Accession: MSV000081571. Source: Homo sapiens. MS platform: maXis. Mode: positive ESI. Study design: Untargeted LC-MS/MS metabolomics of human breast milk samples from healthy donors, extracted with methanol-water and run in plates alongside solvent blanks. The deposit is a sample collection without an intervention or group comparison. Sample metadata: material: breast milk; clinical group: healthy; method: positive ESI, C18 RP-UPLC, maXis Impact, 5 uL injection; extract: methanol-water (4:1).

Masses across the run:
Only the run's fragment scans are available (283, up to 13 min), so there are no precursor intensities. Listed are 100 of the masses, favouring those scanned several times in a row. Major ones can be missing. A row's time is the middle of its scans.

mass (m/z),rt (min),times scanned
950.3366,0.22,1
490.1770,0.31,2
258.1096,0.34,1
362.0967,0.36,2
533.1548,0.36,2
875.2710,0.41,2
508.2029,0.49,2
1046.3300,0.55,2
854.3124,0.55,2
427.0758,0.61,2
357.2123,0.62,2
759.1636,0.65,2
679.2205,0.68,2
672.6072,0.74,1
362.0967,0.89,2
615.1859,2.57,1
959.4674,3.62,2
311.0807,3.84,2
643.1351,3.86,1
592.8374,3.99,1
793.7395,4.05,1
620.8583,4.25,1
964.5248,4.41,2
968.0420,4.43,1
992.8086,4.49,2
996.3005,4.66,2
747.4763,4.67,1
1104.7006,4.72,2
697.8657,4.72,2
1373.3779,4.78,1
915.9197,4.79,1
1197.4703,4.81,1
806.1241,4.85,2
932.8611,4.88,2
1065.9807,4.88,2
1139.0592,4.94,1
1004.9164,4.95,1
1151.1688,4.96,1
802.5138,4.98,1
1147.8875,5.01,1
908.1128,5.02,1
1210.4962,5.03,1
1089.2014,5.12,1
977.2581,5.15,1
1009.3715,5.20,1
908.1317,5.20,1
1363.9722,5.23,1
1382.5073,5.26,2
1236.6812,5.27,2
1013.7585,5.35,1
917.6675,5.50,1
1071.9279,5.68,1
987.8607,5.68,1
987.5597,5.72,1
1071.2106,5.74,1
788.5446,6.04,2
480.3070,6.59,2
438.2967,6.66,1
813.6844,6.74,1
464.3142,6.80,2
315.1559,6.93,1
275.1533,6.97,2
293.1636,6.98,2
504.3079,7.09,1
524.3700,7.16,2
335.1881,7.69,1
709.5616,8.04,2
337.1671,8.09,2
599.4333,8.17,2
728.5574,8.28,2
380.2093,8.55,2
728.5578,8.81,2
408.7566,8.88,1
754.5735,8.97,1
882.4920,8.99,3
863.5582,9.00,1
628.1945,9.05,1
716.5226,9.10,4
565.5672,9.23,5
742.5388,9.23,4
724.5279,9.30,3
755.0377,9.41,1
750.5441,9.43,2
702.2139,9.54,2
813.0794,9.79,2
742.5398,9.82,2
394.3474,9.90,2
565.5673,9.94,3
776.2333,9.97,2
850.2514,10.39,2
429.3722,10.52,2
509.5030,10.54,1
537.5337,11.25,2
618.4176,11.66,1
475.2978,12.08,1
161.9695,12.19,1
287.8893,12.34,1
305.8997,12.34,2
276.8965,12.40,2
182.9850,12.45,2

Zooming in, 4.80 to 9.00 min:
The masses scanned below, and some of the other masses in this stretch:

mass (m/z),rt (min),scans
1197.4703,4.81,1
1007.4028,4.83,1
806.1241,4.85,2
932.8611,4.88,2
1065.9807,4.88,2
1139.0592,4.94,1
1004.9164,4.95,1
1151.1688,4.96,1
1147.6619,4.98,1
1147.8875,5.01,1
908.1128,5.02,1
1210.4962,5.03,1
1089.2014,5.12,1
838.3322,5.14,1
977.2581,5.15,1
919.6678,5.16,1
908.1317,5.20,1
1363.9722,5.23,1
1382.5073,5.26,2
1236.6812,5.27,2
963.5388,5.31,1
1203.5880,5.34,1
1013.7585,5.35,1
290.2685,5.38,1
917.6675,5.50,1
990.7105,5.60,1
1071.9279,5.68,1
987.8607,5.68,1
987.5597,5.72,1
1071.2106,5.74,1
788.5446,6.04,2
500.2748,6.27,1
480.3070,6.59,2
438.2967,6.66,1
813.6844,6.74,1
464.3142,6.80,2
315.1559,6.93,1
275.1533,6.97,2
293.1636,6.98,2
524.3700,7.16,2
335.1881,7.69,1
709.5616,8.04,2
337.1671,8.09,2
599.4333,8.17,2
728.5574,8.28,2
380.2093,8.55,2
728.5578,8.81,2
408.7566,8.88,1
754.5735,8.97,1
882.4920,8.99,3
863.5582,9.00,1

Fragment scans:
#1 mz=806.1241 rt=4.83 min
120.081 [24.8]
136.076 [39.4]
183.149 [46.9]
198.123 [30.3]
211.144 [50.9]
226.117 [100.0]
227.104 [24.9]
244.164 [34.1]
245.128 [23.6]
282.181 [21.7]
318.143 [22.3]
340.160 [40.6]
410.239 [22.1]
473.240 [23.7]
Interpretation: Low-mass fragments fit 120.081 C8H10N+. Often a marker: 120.081 (phenylalanine immonium); isomers are possible. No confident formula. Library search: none.

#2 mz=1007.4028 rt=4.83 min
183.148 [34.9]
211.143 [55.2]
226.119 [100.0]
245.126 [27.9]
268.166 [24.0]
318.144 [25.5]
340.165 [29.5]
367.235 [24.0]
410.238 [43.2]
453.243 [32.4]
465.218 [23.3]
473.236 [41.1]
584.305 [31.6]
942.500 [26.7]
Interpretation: No confident formula. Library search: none.

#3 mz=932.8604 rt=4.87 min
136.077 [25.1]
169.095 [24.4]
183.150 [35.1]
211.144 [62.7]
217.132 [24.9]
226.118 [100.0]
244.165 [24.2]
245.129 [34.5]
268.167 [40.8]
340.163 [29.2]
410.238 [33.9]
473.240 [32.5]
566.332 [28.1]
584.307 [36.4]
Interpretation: Best ion formula, uncertain: C59H114NO6+. A better scan would help confirm this. Some main peaks are unassigned, so the spectrum may be mixed.

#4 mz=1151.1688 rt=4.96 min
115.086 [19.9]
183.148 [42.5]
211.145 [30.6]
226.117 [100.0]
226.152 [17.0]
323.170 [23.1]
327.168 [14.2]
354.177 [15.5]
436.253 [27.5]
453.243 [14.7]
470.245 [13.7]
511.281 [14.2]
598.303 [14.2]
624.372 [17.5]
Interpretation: Low-mass fragments fit 115.086 C5H11N2O+. No confident formula. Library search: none.

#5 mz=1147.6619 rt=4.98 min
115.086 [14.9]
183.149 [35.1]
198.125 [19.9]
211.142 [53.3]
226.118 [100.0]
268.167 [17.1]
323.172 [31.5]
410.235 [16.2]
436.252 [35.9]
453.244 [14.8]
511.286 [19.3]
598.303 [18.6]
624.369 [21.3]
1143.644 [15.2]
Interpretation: Low-mass fragments fit 115.086 C5H11N2O+. No confident formula. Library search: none.

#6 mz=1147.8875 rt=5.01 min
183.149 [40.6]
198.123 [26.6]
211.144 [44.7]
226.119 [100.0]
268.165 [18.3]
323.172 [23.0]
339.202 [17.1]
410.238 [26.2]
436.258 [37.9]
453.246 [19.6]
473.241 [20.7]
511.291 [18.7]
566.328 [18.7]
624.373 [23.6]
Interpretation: No confident formula. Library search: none.

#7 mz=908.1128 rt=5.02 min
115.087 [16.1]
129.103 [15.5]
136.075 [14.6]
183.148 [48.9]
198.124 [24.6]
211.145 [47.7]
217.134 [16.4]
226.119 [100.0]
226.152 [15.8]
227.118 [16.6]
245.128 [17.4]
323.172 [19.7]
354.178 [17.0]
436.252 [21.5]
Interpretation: Low-mass fragments fit 129.103 C6H13N2O+, 115.087 C5H11N2O+. No confident formula. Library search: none.

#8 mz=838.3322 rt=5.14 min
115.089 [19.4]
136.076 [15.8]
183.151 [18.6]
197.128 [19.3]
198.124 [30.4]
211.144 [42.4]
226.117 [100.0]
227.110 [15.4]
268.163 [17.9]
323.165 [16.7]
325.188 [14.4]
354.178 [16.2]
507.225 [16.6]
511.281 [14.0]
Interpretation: No confident formula. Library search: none.

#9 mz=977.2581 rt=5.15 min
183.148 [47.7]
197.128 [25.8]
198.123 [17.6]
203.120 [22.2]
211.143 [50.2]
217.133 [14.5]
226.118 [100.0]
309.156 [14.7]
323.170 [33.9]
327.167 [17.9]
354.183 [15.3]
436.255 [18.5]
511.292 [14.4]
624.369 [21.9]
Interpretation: No confident formula. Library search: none.

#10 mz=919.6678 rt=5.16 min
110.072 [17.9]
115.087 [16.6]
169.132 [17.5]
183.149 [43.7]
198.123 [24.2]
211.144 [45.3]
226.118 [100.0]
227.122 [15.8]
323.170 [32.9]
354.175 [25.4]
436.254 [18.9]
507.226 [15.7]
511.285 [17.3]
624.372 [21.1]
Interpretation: Low-mass fragments fit 115.087 C5H11N2O+. No confident formula. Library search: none.

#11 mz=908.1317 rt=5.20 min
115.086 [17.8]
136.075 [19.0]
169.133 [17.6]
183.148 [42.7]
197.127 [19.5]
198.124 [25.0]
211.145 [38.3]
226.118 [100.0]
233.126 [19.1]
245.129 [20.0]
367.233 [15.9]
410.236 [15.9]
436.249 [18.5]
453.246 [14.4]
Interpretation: No confident formula. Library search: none.

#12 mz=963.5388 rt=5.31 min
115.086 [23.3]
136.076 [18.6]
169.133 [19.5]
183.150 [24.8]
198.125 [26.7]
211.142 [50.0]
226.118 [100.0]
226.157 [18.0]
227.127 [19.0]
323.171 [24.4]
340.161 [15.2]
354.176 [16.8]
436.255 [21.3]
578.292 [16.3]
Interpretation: Low-mass fragments fit 115.086 C5H11N2O+. No confident formula. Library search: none.

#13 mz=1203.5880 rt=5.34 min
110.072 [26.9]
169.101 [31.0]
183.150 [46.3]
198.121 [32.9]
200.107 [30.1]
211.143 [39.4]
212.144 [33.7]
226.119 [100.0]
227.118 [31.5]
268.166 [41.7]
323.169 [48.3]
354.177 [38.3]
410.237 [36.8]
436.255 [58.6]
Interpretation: Low-mass fragments fit 169.101 C13H13+. No confident formula. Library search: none.

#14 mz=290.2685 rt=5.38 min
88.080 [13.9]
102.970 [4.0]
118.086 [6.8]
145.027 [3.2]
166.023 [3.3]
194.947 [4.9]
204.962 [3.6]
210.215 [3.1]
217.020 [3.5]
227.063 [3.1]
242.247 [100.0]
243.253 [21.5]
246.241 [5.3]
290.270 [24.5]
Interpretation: The ion is C16H36NO3+. A better scan would help confirm this.
Chance of each structure:
16-hydroxypalmitic acid, O=C(O)CCCCCCCCCCCCCCCO as [M+NH4]+ (0.06)
N,N-bis(2-hydroxyethyl)dodecan-1-amine oxide, CCCCCCCCCCCC[N+]([O-])(CCO)CCO as [M+H]+ (0.04)
hydroxyhexadecanoate, CCCCCCCCCCCCCCC(O)C(=O)O as [M+NH4]+ (0.03)
something else (0.87)

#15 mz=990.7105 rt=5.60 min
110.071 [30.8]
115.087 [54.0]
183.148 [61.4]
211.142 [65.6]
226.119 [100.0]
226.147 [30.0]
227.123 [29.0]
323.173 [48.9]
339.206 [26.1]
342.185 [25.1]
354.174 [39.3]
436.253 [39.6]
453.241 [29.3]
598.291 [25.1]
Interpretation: Low-mass fragments fit 115.087 C5H11N2O+, 110.071 C5H8N3+. Often a marker: 110.071 (histidine immonium); isomers are possible. No confident formula. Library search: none.

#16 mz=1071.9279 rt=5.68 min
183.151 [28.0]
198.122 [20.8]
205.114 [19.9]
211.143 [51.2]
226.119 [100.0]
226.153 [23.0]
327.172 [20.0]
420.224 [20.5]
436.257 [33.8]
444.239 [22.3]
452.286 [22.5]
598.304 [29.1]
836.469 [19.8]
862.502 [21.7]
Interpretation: No confident formula. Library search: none.

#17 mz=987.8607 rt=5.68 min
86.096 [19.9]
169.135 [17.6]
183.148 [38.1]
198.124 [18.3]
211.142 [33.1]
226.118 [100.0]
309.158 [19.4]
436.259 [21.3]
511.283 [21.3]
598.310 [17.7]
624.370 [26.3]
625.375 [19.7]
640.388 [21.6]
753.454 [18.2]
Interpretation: Low-mass fragments fit 86.096 C5H12N+. Often a marker: 86.096 (leucine or isoleucine immonium); isomers are possible. No confident formula. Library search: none.

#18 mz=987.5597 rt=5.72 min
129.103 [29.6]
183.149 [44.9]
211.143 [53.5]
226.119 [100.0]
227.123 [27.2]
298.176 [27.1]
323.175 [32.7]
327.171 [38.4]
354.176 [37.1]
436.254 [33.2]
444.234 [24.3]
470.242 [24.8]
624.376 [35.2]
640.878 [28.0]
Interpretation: Low-mass fragments fit 129.103 C6H13N2O+. No confident formula. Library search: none.

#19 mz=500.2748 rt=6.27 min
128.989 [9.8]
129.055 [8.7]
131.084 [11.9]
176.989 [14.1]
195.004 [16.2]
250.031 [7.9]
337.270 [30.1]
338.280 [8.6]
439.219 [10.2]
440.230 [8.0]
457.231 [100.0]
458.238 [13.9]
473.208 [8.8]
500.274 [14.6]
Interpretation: Peaks explained: 457.231 C21H39NaO7P+, 337.270 C19H38NaO3+, 129.055 C6H9O3+. Likely the lipid LPE 18:2 (C23H44NO7P, [M+Na]+).

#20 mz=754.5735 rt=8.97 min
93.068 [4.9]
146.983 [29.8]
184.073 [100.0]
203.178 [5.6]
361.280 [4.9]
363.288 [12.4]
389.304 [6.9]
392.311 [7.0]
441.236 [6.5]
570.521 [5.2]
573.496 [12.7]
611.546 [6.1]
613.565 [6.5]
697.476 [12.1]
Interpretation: Fragments: 389.304 C25H41O3+, 363.288 C23H39O3+, 203.178 C15H23+, 184.073 C5H15NO4P+. Best ion formula, uncertain: C43H81NO7P+.

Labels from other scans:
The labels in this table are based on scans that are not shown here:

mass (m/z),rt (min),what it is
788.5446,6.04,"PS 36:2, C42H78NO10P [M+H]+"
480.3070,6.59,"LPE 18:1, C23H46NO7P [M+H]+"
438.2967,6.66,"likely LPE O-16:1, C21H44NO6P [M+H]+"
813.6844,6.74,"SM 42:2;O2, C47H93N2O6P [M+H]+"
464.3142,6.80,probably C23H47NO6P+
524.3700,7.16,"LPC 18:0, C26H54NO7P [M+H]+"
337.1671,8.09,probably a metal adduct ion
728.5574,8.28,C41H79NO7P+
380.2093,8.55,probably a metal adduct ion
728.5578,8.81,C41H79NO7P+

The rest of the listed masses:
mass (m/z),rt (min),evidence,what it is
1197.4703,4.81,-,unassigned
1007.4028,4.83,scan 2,unassigned
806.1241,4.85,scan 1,unassigned
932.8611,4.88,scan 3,tentatively C59H114NO6+ (the spectrum may be mixed)
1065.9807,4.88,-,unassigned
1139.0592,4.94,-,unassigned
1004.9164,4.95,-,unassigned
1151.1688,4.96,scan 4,unassigned
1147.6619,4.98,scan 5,unassigned
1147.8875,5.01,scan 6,unassigned
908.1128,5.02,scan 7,unassigned
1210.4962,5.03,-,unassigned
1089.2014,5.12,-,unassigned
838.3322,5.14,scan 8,unassigned
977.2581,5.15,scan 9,unassigned
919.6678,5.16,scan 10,unassigned
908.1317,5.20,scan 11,unassigned
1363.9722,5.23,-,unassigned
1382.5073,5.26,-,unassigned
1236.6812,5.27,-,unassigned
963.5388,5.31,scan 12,unassigned
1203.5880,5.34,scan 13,unassigned
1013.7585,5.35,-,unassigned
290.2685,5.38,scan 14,probably C16H36NO3+
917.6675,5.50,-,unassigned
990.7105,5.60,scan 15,unassigned
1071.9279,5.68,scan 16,unassigned
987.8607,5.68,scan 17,unassigned
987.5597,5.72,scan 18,unassigned
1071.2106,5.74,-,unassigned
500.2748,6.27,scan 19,"likely LPE 18:2, C23H44NO7P [M+Na]+"
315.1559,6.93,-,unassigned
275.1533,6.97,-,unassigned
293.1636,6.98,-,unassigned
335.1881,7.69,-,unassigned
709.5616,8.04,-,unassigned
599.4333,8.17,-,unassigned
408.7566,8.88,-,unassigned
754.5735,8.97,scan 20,tentatively C43H81NO7P+
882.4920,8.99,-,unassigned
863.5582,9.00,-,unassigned